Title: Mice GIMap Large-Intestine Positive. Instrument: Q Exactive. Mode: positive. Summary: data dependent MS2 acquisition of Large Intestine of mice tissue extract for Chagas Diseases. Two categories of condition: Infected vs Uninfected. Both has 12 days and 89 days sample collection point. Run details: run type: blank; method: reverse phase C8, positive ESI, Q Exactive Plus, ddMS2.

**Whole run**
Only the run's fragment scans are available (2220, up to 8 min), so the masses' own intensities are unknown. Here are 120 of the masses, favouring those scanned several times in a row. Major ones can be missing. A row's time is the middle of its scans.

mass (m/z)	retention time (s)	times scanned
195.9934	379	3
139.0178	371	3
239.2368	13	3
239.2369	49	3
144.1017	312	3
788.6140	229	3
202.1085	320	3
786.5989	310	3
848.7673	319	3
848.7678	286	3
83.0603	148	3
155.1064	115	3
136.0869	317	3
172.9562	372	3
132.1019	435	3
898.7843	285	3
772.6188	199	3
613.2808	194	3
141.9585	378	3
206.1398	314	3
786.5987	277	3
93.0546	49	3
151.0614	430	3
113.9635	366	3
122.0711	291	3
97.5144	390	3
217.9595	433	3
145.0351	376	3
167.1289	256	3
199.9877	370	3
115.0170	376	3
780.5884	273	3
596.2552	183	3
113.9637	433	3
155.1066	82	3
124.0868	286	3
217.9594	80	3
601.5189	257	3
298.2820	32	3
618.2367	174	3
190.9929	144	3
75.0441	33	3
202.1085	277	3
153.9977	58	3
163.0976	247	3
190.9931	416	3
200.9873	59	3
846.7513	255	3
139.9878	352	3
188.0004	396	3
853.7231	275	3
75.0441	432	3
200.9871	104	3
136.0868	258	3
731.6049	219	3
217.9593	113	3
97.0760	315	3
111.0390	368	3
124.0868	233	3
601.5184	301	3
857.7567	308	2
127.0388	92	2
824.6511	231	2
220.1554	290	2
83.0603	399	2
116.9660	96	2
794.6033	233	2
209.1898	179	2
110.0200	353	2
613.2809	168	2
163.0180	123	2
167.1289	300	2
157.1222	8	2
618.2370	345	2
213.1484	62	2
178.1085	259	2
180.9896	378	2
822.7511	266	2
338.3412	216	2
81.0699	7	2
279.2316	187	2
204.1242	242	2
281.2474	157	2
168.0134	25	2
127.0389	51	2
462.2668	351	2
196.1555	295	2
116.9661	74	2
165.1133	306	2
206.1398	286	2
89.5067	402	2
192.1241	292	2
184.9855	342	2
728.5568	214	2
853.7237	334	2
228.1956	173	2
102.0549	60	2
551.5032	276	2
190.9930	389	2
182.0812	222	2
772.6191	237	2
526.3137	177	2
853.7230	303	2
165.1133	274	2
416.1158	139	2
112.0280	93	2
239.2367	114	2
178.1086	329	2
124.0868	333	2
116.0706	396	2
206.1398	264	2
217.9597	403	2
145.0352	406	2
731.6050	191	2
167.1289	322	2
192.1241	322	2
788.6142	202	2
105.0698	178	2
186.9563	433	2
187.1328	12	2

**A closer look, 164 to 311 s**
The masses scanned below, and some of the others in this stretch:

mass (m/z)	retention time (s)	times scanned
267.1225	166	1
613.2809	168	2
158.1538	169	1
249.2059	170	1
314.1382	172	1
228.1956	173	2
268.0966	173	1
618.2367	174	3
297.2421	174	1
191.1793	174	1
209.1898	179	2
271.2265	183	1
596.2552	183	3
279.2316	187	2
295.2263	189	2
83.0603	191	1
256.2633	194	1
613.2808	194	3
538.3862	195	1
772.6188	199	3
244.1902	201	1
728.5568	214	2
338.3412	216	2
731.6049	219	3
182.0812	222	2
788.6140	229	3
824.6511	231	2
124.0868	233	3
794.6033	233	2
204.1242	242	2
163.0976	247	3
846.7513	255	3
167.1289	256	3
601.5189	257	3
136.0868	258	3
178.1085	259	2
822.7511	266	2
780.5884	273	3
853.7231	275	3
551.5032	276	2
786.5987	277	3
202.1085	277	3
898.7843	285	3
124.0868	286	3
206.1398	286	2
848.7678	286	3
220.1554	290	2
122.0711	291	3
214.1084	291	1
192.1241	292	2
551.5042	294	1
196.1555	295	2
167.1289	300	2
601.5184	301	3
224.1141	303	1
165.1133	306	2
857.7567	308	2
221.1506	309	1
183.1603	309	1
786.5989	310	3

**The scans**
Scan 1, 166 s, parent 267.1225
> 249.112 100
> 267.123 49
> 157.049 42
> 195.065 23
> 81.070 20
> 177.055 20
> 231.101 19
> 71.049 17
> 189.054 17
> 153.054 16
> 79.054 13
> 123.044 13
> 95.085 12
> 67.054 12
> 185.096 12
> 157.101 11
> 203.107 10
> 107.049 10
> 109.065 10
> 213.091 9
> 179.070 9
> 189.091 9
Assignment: The ion is C14H19O5+.
Peaks:
- 67.054 C5H7+
- 71.049 C4H7O+
- 79.054 C6H7+
- 81.070 C6H9+
- 95.085 C7H11+
- 107.049 C7H7O+
- 109.065 C7H9O+
- 123.044 C7H7O2+
- 153.054 C8H9O3+
- 157.049 C7H9O4+
- 157.101 C12H13+
- 177.055 C10H9O3+ (C4H10O2 lost)
- 179.070 C10H11O3+ (C4H8O2 lost)
- 185.096 C13H13O+
- 189.054 C11H9O3+
- 189.091 C12H13O2+ (C2H6O3 lost)
- 195.065 C10H11O4+ (C4H8O lost)
- 203.107 C13H15O2+ (CH2O2 + H2O lost)
- 213.091 C14H13O2+ (3 H2O lost)
- 231.101 C14H15O3+ (2 H2O lost)
- 249.112 C14H17O4+ (H2O lost)
- 267.123 precursor

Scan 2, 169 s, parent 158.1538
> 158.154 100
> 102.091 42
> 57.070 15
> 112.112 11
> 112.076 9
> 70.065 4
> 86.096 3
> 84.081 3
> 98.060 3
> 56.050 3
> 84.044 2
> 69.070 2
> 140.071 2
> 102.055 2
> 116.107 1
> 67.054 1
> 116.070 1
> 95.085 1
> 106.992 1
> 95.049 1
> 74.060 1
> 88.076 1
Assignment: Likely formula C9H19NO ([M+H]+, ion C9H20NO+).
Peaks:
- 56.050 C3H6N+
- 57.070 C4H9+
- 69.070 C5H9+ (C4H11NO lost)
- 70.065 C4H8N+ (C5H12O lost)
- 84.081 C5H10N+ (C4H10O lost)
- 86.096 C5H12N+ (C4H8O lost)
- 102.091 C5H12NO+ (C4H8 lost)
- 112.112 C7H14N+ (C2H6O lost)
- 158.154 precursor
Ranked candidates for C9H19NO [M+H]+:
- N,N-dibutylformamide, CCCCN(C=O)CCCC 12%
- N-(2-methylpropyl)pentanamide, CCCCC(=O)NCC(C)C 4%
- other 84%

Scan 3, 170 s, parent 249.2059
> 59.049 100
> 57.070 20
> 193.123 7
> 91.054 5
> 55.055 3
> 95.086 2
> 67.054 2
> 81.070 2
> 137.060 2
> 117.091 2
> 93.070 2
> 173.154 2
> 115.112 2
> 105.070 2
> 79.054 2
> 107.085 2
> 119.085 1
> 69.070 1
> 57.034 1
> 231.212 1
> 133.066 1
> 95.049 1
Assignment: Likely formula C13H28O4 ([M+H]+, ion C13H29O4+). Likely class: Organooxygen compounds.
Peaks:
- 57.070 C4H9+
- 59.049 C3H7O+
- 91.054 C7H7+
Ranked candidates for C13H28O4 [M+H]+:
- 2-[2-(2-butoxypropoxy)propoxy]propan-1-ol, CCCCOC(C)COC(C)COC(C)CO 6%
- 3-[3-(3-butoxypropoxy)propoxy]propan-1-ol, CCCCOCCCOCCCOCCCO 6%
- other 88%

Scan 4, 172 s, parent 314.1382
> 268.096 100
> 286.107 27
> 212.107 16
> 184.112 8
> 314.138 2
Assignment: Best structure, with high confidence: Coumarin 314, CCOC(=O)c1cc2cc3c4c(c2oc1=O)CCCN4CCC3 (C18H19NO4, [M+H]+). Likely class: Coumarins and derivatives.
Peaks:
- 184.112 C13H14N+
- 212.107 C14H14NO+
- 268.096 C16H14NO3+ (C2H6O lost)
- 286.107 C16H16NO4+ (C2H4 lost)
- 314.138 precursor
Ranked candidates for C18H19NO4 [M+H]+:
- Coumarin 314, CCOC(=O)c1cc2cc3c4c(c2oc1=O)CCCN4CCC3 90%
- other 10%

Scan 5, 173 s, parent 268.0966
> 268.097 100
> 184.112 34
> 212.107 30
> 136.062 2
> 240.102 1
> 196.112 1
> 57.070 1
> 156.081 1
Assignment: The ion is C16H14NO3+. May be an in-source fragment.
Peaks:
- 184.112 C13H14N+ (C3O3 lost)
- 212.107 C14H14NO+ (C2O2 lost)
- 240.102 C15H14NO2+ (CO lost)
- 268.097 precursor

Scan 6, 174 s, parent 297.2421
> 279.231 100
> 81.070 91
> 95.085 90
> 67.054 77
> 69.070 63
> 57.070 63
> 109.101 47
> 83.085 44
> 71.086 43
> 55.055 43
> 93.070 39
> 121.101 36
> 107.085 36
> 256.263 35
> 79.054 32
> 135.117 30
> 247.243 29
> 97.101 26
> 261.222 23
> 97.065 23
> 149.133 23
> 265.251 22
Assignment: The ion is C18H33O3+.
Peaks:
- 55.055 C4H7+
- 57.070 C4H9+
- 67.054 C5H7+
- 69.070 C5H9+
- 71.086 C5H11+
- 79.054 C6H7+
- 81.070 C6H9+
- 83.085 C6H11+
- 93.070 C7H9+
- 95.085 C7H11+
- 97.065 C6H9O+
- 97.101 C7H13+
- 107.085 C8H11+
- 109.101 C8H13+
- 121.101 C9H13+
- 135.117 C10H15+
- 149.133 C11H17+
- 261.222 C18H29O+ (2 H2O lost)
- 279.231 C18H31O2+ (H2O lost)

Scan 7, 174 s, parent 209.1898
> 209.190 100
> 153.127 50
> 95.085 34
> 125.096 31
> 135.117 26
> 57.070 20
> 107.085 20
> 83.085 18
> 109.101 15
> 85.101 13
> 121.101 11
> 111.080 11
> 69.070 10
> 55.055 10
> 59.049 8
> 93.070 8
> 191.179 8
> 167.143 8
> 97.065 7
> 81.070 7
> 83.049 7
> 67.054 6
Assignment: The ion is C14H25O+.
Peaks:
- 55.055 C4H7+
- 57.070 C4H9+
- 59.049 C3H7O+
- 67.054 C5H7+
- 69.070 C5H9+
- 81.070 C6H9+
- 83.049 C5H7O+
- 83.085 C6H11+
- 85.101 C6H13+
- 93.070 C7H9+
- 95.085 C7H11+
- 97.065 C6H9O+
- 107.085 C8H11+
- 109.101 C8H13+
- 111.080 C7H11O+ (C7H14 lost)
- 121.101 C9H13+ (C5H12O lost)
- 125.096 C8H13O+ (C6H12 lost)
- 135.117 C10H15+ (C4H10O lost)
- 153.127 C10H17O+ (C4H8 lost)
- 167.143 C11H19O+ (C3H6 lost)
- 191.179 C14H23+ (H2O lost)
- 209.190 precursor

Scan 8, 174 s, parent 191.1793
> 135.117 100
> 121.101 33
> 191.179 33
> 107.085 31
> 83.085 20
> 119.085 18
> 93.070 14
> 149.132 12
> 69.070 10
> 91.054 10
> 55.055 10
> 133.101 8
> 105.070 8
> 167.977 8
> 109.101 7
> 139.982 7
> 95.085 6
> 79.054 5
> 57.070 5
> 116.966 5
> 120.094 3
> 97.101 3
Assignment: The ion is C14H23+.
Peaks:
- 55.055 C4H7+
- 57.070 C4H9+
- 69.070 C5H9+
- 79.054 C6H7+
- 83.085 C6H11+
- 91.054 C7H7+
- 93.070 C7H9+ (C7H14 lost)
- 95.085 C7H11+ (C7H12 lost)
- 105.070 C8H9+ (C6H14 lost)
- 107.085 C8H11+ (C6H12 lost)
- 109.101 C8H13+ (C6H10 lost)
- 119.085 C9H11+ (C5H12 lost)
- 121.101 C9H13+ (C5H10 lost)
- 133.101 C10H13+ (C4H10 lost)
- 135.117 C10H15+ (C4H8 lost)
- 149.132 C11H17+ (C3H6 lost)
- 191.179 precursor

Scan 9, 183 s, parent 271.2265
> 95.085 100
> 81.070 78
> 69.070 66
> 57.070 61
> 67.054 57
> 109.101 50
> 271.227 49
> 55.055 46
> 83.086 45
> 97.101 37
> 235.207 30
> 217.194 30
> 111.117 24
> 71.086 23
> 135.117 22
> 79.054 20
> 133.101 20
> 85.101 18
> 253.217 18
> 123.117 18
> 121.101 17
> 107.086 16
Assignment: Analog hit: MG 18:1 | [M+H-H2O]+ | delta -68.0626 | -C5H8. That gives C16H31O3+. Treat the relationship as a lead only.
Peaks:
- 55.055 C4H7+
- 57.070 C4H9+
- 67.054 C5H7+
- 69.070 C5H9+
- 71.086 C5H11+
- 79.054 C6H7+
- 81.070 C6H9+
- 83.086 C6H11+
- 85.101 C6H13+
- 95.085 C7H11+
- 97.101 C7H13+
- 107.086 C8H11+
- 109.101 C8H13+
- 111.117 C8H15+
- 121.101 C9H13+
- 123.117 C9H15+
- 133.101 C10H13+
- 135.117 C10H15+
- 253.217 C16H29O2+ (H2O lost)
- 271.227 precursor

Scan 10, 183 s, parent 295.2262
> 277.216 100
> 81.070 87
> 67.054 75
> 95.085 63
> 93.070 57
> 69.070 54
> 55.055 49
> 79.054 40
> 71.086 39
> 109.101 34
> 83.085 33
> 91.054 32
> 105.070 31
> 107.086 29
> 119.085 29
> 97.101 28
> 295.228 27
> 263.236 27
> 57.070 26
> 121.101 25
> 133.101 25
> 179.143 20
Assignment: The ion is C18H31O3+.
Peaks:
- 55.055 C4H7+
- 57.070 C4H9+
- 67.054 C5H7+
- 69.070 C5H9+
- 71.086 C5H11+
- 79.054 C6H7+
- 81.070 C6H9+
- 83.085 C6H11+
- 91.054 C7H7+
- 93.070 C7H9+
- 95.085 C7H11+
- 97.101 C7H13+
- 105.070 C8H9+
- 107.086 C8H11+
- 109.101 C8H13+
- 119.085 C9H11+
- 121.101 C9H13+
- 133.101 C10H13+
- 179.143 C12H19O+
- 277.216 C18H29O2+ (H2O lost)
- 295.228 precursor

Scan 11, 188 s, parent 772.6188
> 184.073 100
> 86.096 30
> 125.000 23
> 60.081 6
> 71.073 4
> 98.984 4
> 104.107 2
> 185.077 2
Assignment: [M+H]+ of PC O-36:2, C44H86NO7P (rule-based lipid annotation). Only the total of carbons and double bonds is known.
Peaks:
- 60.081 C3H10N+
- 86.096 C5H12N+
- 125.000 C2H6O4P+
- 184.073 C5H15NO4P+

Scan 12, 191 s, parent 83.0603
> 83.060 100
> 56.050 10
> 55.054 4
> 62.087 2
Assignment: Likely formula C4H6N2 ([M+H]+, ion C4H7N2+).
Peaks:
- 56.050 C3H6N+ (HCN lost)
- 83.060 precursor
Ranked candidates for C4H6N2 [M+H]+:
- Fomepizole, Cc1cn[nH]c1 33%
- 1-Methylimidazole, Cn1ccnc1 9%
- 4-methylimidazole, Cc1cnc[nH]1 8%
- other 50%

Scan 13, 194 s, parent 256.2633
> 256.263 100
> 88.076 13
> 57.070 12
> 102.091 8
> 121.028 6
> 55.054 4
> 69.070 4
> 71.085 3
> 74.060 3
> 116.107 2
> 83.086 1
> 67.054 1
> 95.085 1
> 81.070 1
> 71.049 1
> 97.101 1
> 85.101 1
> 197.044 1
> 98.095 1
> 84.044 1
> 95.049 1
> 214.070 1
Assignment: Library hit: Palmitamide; C16H33NO; [M+H]+; CCCCCCCCCCCCCCCC(N)=O. Chain, branch and double-bond positions are not determined.
Peaks:
- 55.054 C4H7+
- 57.070 C4H9+
- 67.054 C5H7+
- 69.070 C5H9+
- 71.049 C4H7O+
- 71.085 C5H11+
- 74.060 C3H8NO+
- 81.070 C6H9+
- 83.086 C6H11+
- 85.101 C6H13+
- 88.076 C4H10NO+
- 95.085 C7H11+
- 97.101 C7H13+
- 102.091 C5H12NO+
- 116.107 C6H14NO+
- 256.263 precursor

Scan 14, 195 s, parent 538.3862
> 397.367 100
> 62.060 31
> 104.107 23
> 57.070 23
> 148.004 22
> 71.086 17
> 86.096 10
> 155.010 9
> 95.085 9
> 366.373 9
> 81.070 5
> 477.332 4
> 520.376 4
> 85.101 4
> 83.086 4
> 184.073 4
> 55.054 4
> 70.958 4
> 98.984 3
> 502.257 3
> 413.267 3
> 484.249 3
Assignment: LPE 22:0, C27H56NO7P, [M+H]+; lysophosphatidylethanolamine by its class-specific fragments.
Peaks:
- 57.070 C4H9+
- 62.060 C2H8NO+
- 71.086 C5H11+
- 81.070 C6H9+
- 95.085 C7H11+
- 155.010 C3H8O5P+
- 366.373 C24H48NO+
- 397.367 C25H49O3+
- 477.332 C25H50O6P+ (C2H7NO lost)

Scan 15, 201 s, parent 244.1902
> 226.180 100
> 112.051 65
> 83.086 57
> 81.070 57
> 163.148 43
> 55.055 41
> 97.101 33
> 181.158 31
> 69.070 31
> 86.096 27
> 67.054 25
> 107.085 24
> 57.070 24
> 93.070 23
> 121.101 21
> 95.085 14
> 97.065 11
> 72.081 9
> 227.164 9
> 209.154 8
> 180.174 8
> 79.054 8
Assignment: Likely formula C13H25NO3 ([M+H]+, ion C13H26NO3+).
Peaks:
- 55.055 C4H7+
- 57.070 C4H9+
- 67.054 C5H7+
- 69.070 C5H9+
- 72.081 C4H10N+
- 79.054 C6H7+
- 81.070 C6H9+
- 83.086 C6H11+
- 86.096 C5H12N+
- 93.070 C7H9+
- 95.085 C7H11+
- 97.065 C6H9O+
- 97.101 C7H13+
- 107.085 C8H11+
- 121.101 C9H13+
- 163.148 C12H19+
- 180.174 C12H22N+ (CH2O2 + H2O lost)
- 181.158 C12H21O+ (CH5NO2 lost)
- 209.154 C13H21O2+ (H2O + NH3 lost)
- 226.180 C13H24NO2+ (H2O lost)
- 227.164 C13H23O3+ (NH3 lost)
Ranked candidates for C13H25NO3 [M+H]+:
- 13-amino-13-oxotridecanoic acid, NC(=O)CCCCCCCCCCCC(=O)O (in silico) 10%
- other 90%

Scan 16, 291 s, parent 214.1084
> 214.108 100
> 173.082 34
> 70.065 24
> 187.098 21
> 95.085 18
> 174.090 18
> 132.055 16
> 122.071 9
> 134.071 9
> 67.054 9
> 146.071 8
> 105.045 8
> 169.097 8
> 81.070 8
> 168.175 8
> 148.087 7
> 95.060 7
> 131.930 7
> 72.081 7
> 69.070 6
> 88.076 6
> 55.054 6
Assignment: Tentative composition C11H12N5+.
Peaks:
- 55.054 C4H7+
- 67.054 C5H7+
- 69.070 C5H9+
- 70.065 C4H8N+
- 81.070 C6H9+
- 95.060 C5H7N2+
- 105.045 C6H5N2+
- 122.071 C6H8N3+ (C5H4N2 lost)
- 132.055 C7H6N3+ (C4H6N2 lost)
- 134.071 C7H8N3+ (C4H4N2 lost)
- 146.071 C8H8N3+ (C3H4N2 lost)
- 148.087 C8H10N3+ (C3H2N2 lost)
- 173.082 C9H9N4+ (C2H3N lost)
- 174.090 C9H10N4+•
- 187.098 C10H11N4+ (HCN lost)
- 214.108 precursor

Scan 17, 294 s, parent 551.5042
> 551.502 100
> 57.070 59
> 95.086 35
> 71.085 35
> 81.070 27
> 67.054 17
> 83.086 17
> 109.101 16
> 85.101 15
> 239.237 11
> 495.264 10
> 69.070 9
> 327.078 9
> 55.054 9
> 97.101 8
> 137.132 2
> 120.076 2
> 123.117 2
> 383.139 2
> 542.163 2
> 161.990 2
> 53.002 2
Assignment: Tentative composition C35H67O4+.
Peaks:
- 55.054 C4H7+
- 57.070 C4H9+
- 67.054 C5H7+
- 69.070 C5H9+
- 71.085 C5H11+
- 81.070 C6H9+
- 83.086 C6H11+
- 85.101 C6H13+
- 95.086 C7H11+
- 97.101 C7H13+
- 109.101 C8H13+
- 239.237 C16H31O+
- 551.502 precursor

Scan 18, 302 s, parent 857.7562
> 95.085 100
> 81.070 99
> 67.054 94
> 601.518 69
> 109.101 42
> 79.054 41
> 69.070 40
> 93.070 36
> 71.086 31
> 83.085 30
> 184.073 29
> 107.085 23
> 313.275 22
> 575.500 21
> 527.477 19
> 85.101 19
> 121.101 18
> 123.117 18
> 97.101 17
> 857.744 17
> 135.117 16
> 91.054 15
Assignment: By mass alone: 135.117 C10H15+, 123.117 C9H15+, 121.101 C9H13+, 109.101 C8H13+, 107.085 C8H11+, 97.101 C7H13+, 95.085 C7H11+, 93.070 C7H9+, 91.054 C7H7+, 85.101 C6H13+, 83.085 C6H11+, 81.070 C6H9+, 79.054 C6H7+, 71.086 C5H11+, 69.070 C5H9+, 67.054 C5H7+.

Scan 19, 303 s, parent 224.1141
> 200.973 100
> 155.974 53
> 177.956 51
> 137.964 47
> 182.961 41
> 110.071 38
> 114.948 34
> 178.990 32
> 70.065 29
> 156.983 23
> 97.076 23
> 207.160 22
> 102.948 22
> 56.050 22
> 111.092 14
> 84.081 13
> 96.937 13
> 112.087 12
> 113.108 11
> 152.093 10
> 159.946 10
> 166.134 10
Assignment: By mass alone: 113.108 C6H13N2+, 112.087 C5H10N3+, 111.092 C6H11N2+, 110.071 C5H8N3+, 97.076 C5H9N2+, 84.081 C5H10N+, 70.065 C4H8N+, 56.050 C3H6N+.

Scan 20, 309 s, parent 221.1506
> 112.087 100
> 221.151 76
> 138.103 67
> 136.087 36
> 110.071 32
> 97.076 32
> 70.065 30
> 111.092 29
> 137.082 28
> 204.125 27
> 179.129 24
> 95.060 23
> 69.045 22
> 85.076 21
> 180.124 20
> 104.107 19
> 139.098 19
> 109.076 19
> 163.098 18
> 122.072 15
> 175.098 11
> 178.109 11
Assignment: Tentative composition C10H17N6+.
Peaks:
- 69.045 C3H5N2+
- 70.065 C4H8N+
- 85.076 C4H9N2+
- 95.060 C5H7N2+
- 97.076 C5H9N2+
- 109.076 C6H9N2+
- 110.071 C5H8N3+
- 111.092 C6H11N2+
- 112.087 C5H10N3+
- 122.072 C6H8N3+ (C4H9N3 lost)
- 136.087 C7H10N3+ (C3H7N3 lost)
- 137.082 C6H9N4+ (C4H8N2 lost)
- 138.103 C7H12N3+ (C3H5N3 lost)
- 139.098 C6H11N4+ (C4H6N2 lost)
- 163.098 C8H11N4+ (C2H6N2 lost)
- 175.098 C9H11N4+ (CH6N2 lost)
- 178.109 C8H12N5+ (C2H5N lost)
- 179.129 C9H15N4+ (CH2N2 lost)
- 180.124 C8H14N5+ (C2H3N lost)
- 204.125 C10H14N5+ (NH3 lost)
- 221.151 precursor

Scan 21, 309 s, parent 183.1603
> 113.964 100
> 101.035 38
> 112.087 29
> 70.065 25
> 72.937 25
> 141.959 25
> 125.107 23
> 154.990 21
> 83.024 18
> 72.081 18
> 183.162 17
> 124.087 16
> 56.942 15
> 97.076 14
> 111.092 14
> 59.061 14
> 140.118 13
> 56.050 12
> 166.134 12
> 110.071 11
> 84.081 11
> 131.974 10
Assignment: Tentative composition C9H19N4+.

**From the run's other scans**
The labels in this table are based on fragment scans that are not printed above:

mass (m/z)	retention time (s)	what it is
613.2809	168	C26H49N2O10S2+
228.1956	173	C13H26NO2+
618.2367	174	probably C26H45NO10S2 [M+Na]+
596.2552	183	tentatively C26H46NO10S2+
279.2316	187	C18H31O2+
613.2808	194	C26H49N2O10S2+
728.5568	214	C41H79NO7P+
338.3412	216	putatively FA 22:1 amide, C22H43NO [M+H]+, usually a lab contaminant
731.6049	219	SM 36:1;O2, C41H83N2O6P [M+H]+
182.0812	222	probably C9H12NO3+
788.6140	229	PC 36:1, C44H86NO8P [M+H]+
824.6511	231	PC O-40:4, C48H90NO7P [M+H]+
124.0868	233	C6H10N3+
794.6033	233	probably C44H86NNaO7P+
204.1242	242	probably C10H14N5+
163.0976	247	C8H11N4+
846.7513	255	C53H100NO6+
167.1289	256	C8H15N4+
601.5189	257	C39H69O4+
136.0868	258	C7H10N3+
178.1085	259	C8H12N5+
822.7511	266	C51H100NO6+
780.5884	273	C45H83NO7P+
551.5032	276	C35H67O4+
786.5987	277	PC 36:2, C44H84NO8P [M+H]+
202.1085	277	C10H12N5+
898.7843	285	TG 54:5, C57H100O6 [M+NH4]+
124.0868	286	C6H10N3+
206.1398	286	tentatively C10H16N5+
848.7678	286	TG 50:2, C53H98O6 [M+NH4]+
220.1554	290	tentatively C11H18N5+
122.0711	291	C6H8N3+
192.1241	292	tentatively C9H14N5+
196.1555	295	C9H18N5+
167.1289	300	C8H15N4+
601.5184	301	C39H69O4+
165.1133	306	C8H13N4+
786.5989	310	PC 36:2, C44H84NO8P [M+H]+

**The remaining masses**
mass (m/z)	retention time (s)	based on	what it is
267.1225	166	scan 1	C14H19O5+
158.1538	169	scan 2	probably C9H19NO [M+H]+
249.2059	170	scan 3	probably C13H28O4 [M+H]+
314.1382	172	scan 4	Coumarin 314, C18H19NO4 [M+H]+, usually a lab contaminant
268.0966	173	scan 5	C16H14NO3+
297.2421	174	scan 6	C18H33O3+
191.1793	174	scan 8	C14H23+
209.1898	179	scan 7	C14H25O+
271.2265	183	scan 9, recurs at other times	C16H31O3+ (perhaps background, or a peak's tail)
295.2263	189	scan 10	C18H31O3+
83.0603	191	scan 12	probably C4H6N2 [M+H]+
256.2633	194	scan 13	putatively Palmitamide or an isomer, C16H33NO [M+H]+, usually a lab contaminant
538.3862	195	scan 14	LPE 22:0, C27H56NO7P [M+H]+
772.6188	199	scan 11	PC O-36:2, C44H86NO7P [M+H]+
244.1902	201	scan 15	probably C13H25NO3 [M+H]+
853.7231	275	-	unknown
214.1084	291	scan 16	tentatively C11H12N5+
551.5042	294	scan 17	tentatively C35H67O4+
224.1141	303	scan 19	unknown
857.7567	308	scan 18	unknown
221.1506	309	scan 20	tentatively C10H17N6+
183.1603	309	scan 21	tentatively C9H19N4+